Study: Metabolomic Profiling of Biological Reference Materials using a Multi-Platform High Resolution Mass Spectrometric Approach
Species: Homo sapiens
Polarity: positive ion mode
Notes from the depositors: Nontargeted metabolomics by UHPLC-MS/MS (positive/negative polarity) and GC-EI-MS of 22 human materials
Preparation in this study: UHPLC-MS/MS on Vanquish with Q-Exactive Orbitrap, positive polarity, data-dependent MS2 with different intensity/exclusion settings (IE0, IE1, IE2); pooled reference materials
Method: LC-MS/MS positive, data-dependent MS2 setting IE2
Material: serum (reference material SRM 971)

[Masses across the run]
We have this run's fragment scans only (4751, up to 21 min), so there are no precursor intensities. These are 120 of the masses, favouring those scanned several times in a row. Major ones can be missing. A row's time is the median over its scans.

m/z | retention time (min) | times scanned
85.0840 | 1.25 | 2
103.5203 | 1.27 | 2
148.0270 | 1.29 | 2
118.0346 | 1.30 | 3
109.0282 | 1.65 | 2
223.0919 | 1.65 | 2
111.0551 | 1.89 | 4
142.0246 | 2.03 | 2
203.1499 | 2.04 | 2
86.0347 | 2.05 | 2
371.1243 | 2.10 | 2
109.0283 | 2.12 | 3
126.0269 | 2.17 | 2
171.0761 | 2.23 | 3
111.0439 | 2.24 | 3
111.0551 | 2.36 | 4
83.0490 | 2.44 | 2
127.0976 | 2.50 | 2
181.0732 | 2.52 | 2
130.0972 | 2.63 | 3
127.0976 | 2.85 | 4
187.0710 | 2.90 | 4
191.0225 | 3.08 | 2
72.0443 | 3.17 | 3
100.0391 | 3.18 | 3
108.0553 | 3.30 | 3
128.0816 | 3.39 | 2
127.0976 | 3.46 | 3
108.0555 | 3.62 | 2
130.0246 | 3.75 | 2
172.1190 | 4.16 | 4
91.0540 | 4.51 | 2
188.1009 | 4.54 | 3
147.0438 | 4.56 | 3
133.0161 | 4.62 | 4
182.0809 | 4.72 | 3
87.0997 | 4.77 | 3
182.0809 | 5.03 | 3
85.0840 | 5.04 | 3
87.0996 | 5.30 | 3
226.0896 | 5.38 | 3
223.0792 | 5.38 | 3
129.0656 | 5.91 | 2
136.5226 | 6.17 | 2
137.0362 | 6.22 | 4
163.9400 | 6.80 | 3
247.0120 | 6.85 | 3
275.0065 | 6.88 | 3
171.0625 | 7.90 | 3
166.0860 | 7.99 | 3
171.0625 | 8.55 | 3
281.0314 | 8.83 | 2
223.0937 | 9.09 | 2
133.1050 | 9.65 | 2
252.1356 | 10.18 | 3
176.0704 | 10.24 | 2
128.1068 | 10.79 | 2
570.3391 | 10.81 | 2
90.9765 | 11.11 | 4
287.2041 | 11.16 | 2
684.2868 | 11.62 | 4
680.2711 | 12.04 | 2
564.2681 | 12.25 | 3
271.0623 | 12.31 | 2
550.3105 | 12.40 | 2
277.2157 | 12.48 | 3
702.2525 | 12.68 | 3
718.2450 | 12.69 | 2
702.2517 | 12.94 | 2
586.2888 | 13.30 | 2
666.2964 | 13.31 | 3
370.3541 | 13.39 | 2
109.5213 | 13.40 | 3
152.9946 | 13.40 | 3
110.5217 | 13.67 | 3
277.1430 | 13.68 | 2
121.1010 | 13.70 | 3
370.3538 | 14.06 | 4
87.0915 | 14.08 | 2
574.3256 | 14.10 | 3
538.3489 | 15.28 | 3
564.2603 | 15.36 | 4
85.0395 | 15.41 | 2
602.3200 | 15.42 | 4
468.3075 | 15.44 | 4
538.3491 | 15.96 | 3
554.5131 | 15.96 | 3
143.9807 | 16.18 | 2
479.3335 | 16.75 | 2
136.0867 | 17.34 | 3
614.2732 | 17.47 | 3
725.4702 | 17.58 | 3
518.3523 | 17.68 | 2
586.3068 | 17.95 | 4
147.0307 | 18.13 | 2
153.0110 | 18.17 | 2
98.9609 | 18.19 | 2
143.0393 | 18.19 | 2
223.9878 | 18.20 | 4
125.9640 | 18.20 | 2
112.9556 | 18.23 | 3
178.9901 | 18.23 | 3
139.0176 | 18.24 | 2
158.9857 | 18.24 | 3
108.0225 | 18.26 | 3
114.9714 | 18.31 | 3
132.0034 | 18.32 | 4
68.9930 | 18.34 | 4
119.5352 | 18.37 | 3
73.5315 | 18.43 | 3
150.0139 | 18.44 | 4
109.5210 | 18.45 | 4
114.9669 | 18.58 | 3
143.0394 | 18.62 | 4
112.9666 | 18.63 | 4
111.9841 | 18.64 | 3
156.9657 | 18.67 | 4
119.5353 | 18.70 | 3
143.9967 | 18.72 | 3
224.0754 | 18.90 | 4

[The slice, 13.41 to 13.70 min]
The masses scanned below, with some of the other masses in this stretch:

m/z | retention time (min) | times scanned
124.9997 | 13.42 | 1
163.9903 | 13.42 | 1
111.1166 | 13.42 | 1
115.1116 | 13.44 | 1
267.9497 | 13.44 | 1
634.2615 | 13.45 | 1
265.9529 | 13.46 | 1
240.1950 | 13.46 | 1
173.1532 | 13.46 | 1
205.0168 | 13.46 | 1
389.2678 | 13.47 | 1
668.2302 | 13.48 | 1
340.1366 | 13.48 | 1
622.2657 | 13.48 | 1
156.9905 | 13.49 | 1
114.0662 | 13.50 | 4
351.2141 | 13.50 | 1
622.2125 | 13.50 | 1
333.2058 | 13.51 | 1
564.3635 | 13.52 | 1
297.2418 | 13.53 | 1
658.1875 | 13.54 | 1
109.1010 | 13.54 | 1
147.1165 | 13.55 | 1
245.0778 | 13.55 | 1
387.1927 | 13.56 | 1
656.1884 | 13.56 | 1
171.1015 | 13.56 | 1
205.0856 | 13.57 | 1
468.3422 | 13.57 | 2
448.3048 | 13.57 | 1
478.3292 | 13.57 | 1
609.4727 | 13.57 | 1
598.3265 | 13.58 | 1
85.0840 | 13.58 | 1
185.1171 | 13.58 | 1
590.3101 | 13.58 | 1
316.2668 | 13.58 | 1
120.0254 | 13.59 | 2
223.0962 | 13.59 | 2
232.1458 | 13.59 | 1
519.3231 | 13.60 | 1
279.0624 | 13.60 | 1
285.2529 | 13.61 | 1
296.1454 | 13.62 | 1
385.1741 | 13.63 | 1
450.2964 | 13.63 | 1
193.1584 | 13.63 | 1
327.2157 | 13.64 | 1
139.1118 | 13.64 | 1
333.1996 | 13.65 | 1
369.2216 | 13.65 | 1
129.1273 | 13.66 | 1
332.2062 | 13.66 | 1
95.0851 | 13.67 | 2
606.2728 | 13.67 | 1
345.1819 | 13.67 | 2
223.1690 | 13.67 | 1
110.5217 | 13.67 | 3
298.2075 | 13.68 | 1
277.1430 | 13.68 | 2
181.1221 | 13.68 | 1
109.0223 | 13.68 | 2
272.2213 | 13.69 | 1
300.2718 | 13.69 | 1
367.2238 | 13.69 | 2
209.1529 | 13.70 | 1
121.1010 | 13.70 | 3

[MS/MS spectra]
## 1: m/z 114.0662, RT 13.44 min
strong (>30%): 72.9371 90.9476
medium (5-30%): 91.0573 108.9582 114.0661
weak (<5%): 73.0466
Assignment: Tentative composition C4H8N3O+. This spectrum alone may not be enough to confirm it. Much of the strong signal is not assigned to this ion.

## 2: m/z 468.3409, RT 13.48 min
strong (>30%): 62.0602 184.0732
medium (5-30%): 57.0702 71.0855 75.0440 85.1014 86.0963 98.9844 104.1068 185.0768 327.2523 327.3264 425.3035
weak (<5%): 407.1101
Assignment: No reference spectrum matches. No formula scored well. Low-mass fragments fit 104.1068 C5H14NO+, 86.0963 C5H12N+, 85.1014 C6H13+, 75.0440 C3H7O2+, 71.0855 C5H11+, 62.0602 C2H8NO+, 57.0702 C4H9+.

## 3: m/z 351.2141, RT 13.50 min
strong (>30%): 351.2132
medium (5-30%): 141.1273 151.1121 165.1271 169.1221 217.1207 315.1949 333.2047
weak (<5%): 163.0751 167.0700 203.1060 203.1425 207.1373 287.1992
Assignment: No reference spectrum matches. No formula scored well. Losses from the precursor: H2O to 333.2047, CH2O2 + H2O to 287.1992. Low-mass fragments fit 169.1221 C10H17O2+, 165.1271 C11H17O+, 151.1121 C10H15O+, 141.1273 C9H17O+.

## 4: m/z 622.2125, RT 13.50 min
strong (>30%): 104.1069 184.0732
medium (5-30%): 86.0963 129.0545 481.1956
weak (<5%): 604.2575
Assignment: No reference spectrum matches. Candidate ion formulas, none certain: C29H36NO14+, score 0.82. Low-mass fragments fit 129.0545 C6H9O3+, 104.1069 C5H14NO+, 86.0963 C5H12N+. Often a marker: 104.1069 (choline); isomers are possible.

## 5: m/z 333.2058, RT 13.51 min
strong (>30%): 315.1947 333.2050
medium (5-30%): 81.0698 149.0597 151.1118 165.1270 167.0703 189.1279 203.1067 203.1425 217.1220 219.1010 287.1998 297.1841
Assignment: Ion formula C20H29O4+; adduct and structure open. (p = 1.00).
Peaks: 81.0698 C6H9+; 149.0597 C9H9O2+; 151.1118 C10H15O+; 165.1270 C11H17O+; 167.0703 C9H11O3+; 189.1279 C13H17O+; 203.1067 C13H15O2+; 203.1425 C14H19O+; 217.1220 C14H17O2+; 219.1010 C13H15O3+; 287.1998 C19H27O2+ loss of CH2O2; 297.1841 C20H25O2+ loss of 2 H2O; 315.1947 C20H27O3+ loss of H2O; 333.2050 C20H29O4+ precursor

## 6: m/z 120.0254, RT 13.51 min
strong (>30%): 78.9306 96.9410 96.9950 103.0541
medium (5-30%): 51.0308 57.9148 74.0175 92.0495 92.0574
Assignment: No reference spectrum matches. No formula scored well.

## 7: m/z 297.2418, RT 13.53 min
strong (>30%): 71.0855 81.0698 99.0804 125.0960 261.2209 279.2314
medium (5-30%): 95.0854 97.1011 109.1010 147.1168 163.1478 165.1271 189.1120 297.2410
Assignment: Ion formula C18H33O3+; adduct and structure open. (p = 1.00).
Peaks: 71.0855 C5H11+; 81.0698 C6H9+; 95.0854 C7H11+; 97.1011 C7H13+; 99.0804 C6H11O+; 109.1010 C8H13+; 125.0960 C8H13O+; 147.1168 C11H15+; 163.1478 C12H19+; 165.1271 C11H17O+; 261.2209 C18H29O+ loss of 2 H2O; 279.2314 C18H31O2+ loss of H2O; 297.2410 C18H33O3+ precursor

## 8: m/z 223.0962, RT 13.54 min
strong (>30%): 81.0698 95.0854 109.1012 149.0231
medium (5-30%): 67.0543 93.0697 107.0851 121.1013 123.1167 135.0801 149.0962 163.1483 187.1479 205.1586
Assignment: C12H15O4+; most likely C12H14O4 as [M+H]+. No structure assigned. (p = 0.92).
Peaks: 67.0543 C5H7+; 81.0698 C6H9+; 93.0697 C7H9+; 95.0854 C7H11+; 107.0851 C8H11+; 109.1012 C8H13+; 121.1013 C9H13+; 123.1167 C9H15+ loss of C3O4; 135.0801 C9H11O+ loss of C3H4O3; 149.0231 C8H5O3+ loss of C4H10O; 149.0962 C10H13O+ loss of C2H2O3

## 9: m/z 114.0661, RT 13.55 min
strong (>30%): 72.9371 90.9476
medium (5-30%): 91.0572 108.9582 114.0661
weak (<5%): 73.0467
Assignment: Tentative composition C4H8N3O+. This spectrum alone may not be enough to confirm it. Much of the strong signal is not assigned to this ion.

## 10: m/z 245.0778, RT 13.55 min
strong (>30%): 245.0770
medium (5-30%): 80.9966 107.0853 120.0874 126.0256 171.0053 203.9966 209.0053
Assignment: Comes out with scan 8, and the two masses fit one molecule, C12H14O4, as [M+H]+ there and [M+Na]+ here. [M+Na]+ of C12H14O4; best candidate, uncertain: Monobutyl phthalate, CCCCOC(=O)c1ccccc1C(=O)O.

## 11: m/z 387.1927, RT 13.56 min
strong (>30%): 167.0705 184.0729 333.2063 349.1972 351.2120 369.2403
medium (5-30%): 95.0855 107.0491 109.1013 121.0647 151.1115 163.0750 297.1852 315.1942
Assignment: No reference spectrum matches. No formula scored well. Low-mass fragments fit 167.0705 C9H11O3+, 151.1115 C10H15O+, 121.0647 C8H9O+, 109.1013 C8H13+, 107.0491 C7H7O+, 95.0855 C7H11+.

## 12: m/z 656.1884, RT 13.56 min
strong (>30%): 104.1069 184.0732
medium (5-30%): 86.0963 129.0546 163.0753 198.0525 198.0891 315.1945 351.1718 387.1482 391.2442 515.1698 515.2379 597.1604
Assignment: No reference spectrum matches. No formula scored well. Losses from the precursor: C2H8NO4P to 515.1698. Low-mass fragments fit 129.0546 C6H9O3+, 104.1069 C5H14NO+, 86.0963 C5H12N+. Often a marker: 104.1069 (choline); isomers are possible.

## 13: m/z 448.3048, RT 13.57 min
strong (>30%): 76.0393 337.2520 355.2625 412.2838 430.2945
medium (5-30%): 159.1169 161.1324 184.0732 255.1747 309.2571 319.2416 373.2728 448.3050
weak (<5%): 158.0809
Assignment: Ion formula C26H42NO5+; adduct and structure open. (p = 1.00).
Peaks: 76.0393 C2H6NO2+; 158.0809 C7H12NO3+; 159.1169 C12H15+; 161.1324 C12H17+; 255.1747 C18H23O+; 309.2571 C23H33+; 319.2416 C24H31+; 337.2520 C24H33O+; 355.2625 C24H35O2+ loss of C2H7NO3; 373.2728 C24H37O3+ loss of C2H5NO2; 412.2838 C26H38NO3+ loss of 2 H2O; 430.2945 C26H40NO4+ loss of H2O; 448.3050 C26H42NO5+ precursor

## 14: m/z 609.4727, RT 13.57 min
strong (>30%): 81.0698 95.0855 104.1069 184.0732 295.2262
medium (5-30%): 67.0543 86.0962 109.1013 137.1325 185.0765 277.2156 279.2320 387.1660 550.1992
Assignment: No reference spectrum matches. No formula scored well. Low-mass fragments fit 137.1325 C10H17+, 109.1013 C8H13+, 104.1069 C5H14NO+, 95.0855 C7H11+, 86.0962 C5H12N+, 81.0698 C6H9+, 67.0543 C5H7+. Often a marker: 104.1069 (choline); isomers are possible.

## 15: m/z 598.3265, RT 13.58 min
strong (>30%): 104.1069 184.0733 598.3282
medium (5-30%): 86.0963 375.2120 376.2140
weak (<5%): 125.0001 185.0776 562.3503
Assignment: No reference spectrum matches. No formula scored well. Low-mass fragments fit 104.1069 C5H14NO+, 86.0963 C5H12N+. Often a marker: 104.1069 (choline); isomers are possible.

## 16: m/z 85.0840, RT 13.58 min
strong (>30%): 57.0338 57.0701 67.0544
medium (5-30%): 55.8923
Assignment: Ion formula C5H10N+; adduct and structure open. The selected precursor is its M+1 isotope peak. (p = 0.97)

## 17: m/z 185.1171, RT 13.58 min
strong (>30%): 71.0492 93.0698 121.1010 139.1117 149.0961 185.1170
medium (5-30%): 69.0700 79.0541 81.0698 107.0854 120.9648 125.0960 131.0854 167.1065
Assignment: Ion formula C10H17O3+; adduct and structure open. (p = 1.00).
Peaks: 69.0700 C5H9+; 71.0492 C4H7O+; 79.0541 C6H7+; 81.0698 C6H9+; 93.0698 C7H9+ loss of C3H8O3; 107.0854 C8H11+ loss of C2H6O3; 121.1010 C9H13+ loss of CH2O2 + H2O; 125.0960 C8H13O+ loss of C2H4O2; 131.0854 C10H11+ loss of 3 H2O; 139.1117 C9H15O+ loss of CH2O2; 149.0961 C10H13O+ loss of 2 H2O; 167.1065 C10H15O2+ loss of H2O; 185.1170 C10H17O3+ precursor

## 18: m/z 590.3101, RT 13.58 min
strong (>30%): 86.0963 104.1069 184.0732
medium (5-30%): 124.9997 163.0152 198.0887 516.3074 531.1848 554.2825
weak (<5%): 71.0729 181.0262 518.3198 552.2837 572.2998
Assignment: Tentative composition C28H49NO10P+. (p = 0.75).
Peaks: 86.0963 C5H12N+; 104.1069 C5H14NO+; 124.9997 C2H6O4P+; 163.0152 C5H8O4P+; 181.0262 C5H10O5P+; 184.0732 C5H15NO4P+; 198.0887 C6H17NO4P+; 516.3074 C26H47NO7P+ loss of C2H2O3

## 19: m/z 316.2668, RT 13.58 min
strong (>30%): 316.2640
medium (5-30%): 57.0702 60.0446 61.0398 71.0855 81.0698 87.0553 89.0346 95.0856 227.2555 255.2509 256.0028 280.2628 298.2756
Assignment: Tentative composition C17H35N2O3+. The selected precursor is its M+1 isotope peak. (p = 0.66)

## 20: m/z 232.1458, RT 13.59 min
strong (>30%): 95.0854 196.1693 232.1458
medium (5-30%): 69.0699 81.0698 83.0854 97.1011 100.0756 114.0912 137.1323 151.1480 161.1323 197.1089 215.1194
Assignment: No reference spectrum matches. No formula scored well. Losses from the precursor: NH3 to 215.1194, H2O + NH3 to 197.1089, HCl to 196.1693. Low-mass fragments fit 161.1323 C12H17+, 151.1480 C11H19+, 137.1323 C10H17+, 114.0912 C6H12NO+, 100.0756 C5H10NO+, 97.1011 C7H13+, 95.0854 C7H11+, 83.0854 C6H11+, 81.0698 C6H9+, 69.0699 C5H9+.

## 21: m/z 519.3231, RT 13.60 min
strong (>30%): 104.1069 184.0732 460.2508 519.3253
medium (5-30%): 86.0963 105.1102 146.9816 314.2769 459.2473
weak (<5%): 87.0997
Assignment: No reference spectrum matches. No formula scored well. Losses from the precursor: C3H9N to 460.2508. Low-mass fragments fit 104.1069 C5H14NO+, 86.0963 C5H12N+. Often a marker: 104.1069 (choline); isomers are possible.

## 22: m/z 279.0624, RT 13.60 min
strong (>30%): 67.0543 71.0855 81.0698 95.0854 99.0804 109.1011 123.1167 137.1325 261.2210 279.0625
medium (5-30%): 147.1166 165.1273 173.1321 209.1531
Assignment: C15H12NaO4+; most likely C15H12O4 as [M+Na]+. No structure assigned.

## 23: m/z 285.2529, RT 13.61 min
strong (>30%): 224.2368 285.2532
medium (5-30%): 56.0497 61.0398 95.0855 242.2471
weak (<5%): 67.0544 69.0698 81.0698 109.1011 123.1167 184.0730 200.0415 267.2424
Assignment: Ion formula C16H33N2O2+; adduct and structure open. (p = 0.99).
Peaks: 56.0497 C3H6N+; 69.0698 C5H9+; 81.0698 C6H9+; 95.0855 C7H11+; 109.1011 C8H13+; 224.2368 C15H30N+ loss of CH3NO2; 242.2471 C15H32NO+ loss of HNCO; 267.2424 C16H31N2O+ loss of H2O; 285.2532 C16H33N2O2+ precursor

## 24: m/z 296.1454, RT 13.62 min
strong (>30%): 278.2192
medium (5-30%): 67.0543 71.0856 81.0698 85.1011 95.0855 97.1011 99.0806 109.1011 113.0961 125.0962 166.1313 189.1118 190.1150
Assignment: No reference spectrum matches. No formula scored well. Low-mass fragments fit 125.0962 C8H13O+, 113.0961 C7H13O+, 109.1011 C8H13+, 99.0806 C6H11O+, 97.1011 C7H13+, 95.0855 C7H11+, 85.1011 C6H13+, 81.0698 C6H9+, 71.0856 C5H11+, 67.0543 C5H7+.

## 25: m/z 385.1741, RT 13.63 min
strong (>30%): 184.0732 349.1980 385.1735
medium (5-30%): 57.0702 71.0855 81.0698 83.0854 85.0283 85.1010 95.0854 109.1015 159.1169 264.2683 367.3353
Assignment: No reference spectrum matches. No formula scored well. Losses from the precursor: HCl to 349.1980. Low-mass fragments fit 159.1169 C12H15+, 109.1015 C8H13+, 95.0854 C7H11+, 85.1010 C6H13+, 85.0283 C4H5O2+, 83.0854 C6H11+, 81.0698 C6H9+, 71.0855 C5H11+, 57.0702 C4H9+.

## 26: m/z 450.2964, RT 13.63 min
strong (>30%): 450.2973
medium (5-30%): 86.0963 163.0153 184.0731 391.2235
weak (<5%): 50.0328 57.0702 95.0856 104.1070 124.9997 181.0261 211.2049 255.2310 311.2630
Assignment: Ion formula C22H45NO6P+; adduct and structure open. (p = 0.98).
Peaks: 57.0702 C4H9+; 86.0963 C5H12N+; 95.0856 C7H11+; 104.1070 C5H14NO+; 124.9997 C2H6O4P+; 163.0153 C5H8O4P+; 181.0261 C5H10O5P+; 184.0731 C5H15NO4P+; 211.2049 C14H27O+; 391.2235 C19H36O6P+ loss of C3H9N; 450.2973 C22H45NO6P+ precursor

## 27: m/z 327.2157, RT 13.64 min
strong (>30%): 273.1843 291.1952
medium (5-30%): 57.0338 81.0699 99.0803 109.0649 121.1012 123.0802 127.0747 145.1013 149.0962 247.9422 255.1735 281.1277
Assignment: Ion formula C18H31O5+; adduct and structure open. (p = 1.00).
Peaks: 57.0338 C3H5O+; 81.0699 C6H9+; 99.0803 C6H11O+; 109.0649 C7H9O+; 121.1012 C9H13+; 123.0802 C8H11O+; 127.0747 C7H11O2+; 145.1013 C11H13+; 149.0962 C10H13O+; 255.1735 C18H23O+; 273.1843 C18H25O2+ loss of 3 H2O; 291.1952 C18H27O3+ loss of 2 H2O

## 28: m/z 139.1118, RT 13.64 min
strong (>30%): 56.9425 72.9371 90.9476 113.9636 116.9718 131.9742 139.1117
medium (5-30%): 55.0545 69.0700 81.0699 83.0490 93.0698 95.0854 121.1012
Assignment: Tentative composition C9H15O+. Much of the strong signal is not assigned to this ion.

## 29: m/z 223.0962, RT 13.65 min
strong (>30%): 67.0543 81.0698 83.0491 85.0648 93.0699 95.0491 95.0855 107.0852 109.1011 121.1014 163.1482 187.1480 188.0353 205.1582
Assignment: Appears at about the same time as scan 10, and together they fit one molecule, C12H14O4, as [M+Na]+ there and [M+H]+ here. So this ion is probably C12H15O4+.
Peaks: 67.0543 C5H7+; 81.0698 C6H9+; 83.0491 C5H7O+; 85.0648 C5H9O+; 93.0699 C7H9+; 95.0491 C6H7O+; 95.0855 C7H11+; 107.0852 C8H11+; 109.1011 C8H13+; 121.1014 C9H13+

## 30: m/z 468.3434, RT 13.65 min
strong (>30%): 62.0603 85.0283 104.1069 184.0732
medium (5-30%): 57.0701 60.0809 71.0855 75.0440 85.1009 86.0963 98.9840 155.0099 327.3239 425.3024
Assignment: Ion formula C23H51NO6P+; adduct and structure open. (p = 0.91). Class: Glycerophospholipids. A better scan would help confirm this.
Peaks: 57.0701 C4H9+; 60.0809 C3H10N+; 62.0603 C2H8NO+; 71.0855 C5H11+; 75.0440 C3H7O2+; 85.0283 C4H5O2+; 85.1009 C6H13+; 86.0963 C5H12N+; 98.9840 H4O4P+; 104.1069 C5H14NO+; 155.0099 C3H8O5P+; 184.0732 C5H15NO4P+; 425.3024 C21H46O6P+ loss of C2H5N

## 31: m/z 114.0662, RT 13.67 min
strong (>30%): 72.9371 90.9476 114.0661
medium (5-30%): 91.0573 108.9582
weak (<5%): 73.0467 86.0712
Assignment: Tentative composition C4H8N3O+. This spectrum alone may not be enough to confirm it. Much of the strong signal is not assigned to this ion.

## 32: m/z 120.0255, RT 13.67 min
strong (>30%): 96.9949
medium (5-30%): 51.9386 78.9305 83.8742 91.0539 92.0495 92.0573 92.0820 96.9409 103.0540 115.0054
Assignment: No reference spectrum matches. No formula scored well.

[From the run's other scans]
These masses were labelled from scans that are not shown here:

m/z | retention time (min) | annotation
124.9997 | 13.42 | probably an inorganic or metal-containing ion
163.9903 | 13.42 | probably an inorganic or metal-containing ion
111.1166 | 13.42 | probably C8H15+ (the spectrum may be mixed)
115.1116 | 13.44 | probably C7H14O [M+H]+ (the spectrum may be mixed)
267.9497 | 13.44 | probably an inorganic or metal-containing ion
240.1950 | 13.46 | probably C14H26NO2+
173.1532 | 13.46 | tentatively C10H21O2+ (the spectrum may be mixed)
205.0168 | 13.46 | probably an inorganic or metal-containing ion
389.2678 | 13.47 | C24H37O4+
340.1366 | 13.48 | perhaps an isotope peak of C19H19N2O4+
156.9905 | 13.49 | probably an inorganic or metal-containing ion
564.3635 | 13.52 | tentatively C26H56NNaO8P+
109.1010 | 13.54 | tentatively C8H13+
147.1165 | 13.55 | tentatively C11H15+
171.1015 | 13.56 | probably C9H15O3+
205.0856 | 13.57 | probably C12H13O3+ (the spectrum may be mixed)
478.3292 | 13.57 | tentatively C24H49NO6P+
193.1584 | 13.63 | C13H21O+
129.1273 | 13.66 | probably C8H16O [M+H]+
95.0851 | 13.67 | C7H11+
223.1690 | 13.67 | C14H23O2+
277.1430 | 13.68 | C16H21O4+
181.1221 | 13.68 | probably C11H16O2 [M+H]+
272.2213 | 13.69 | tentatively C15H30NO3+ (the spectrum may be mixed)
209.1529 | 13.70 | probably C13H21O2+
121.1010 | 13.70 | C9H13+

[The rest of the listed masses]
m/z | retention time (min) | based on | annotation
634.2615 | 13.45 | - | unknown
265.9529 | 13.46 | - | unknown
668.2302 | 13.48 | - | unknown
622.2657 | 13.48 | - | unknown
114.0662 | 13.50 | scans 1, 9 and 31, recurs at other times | tentatively C4H8N3O+ (the spectrum may be mixed) (perhaps background, or a peak's tail)
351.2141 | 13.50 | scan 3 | unknown
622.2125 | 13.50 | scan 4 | unknown
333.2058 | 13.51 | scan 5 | C20H29O4+
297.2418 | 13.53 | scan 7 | C18H33O3+
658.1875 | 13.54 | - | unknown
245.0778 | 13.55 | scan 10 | tentatively Monobutyl phthalate, C12H14O4 [M+Na]+, usually a lab contaminant
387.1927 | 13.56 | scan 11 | unknown
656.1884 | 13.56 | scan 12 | unknown
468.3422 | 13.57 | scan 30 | probably C23H51NO6P+
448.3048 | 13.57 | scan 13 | C26H42NO5+
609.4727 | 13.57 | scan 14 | unknown
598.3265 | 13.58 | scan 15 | unknown
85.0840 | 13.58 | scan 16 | perhaps an isotope peak of C5H10N+
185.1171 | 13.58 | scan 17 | C10H17O3+
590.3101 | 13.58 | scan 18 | tentatively C28H49NO10P+
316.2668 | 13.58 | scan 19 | perhaps an isotope peak of C17H35N2O3+
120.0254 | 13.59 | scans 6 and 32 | unknown
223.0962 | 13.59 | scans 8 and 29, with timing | probably [M+H]+ of the molecule that gives 245.0778 (tentatively Monobutyl phthalate), usually a lab contaminant
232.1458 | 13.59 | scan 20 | unknown
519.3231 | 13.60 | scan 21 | unknown
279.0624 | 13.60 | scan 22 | probably C15H12O4 [M+Na]+
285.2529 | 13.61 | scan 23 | C16H33N2O2+
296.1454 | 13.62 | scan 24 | unknown
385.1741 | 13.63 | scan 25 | unknown
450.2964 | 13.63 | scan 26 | C22H45NO6P+
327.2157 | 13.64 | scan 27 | C18H31O5+
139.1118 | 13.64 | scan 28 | tentatively C9H15O+ (the spectrum may be mixed)
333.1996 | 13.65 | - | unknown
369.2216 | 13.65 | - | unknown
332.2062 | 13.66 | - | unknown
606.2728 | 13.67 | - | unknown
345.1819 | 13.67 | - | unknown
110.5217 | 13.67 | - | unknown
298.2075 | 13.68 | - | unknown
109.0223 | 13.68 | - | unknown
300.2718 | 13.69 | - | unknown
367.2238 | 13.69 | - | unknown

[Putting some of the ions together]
- At 13.55 min, 2 masses probably come from one molecule, tentatively Monobutyl phthalate (C12H14O4), usually a lab contaminant: 245.0778 [M+Na]+ and 223.0962 [M+H]+.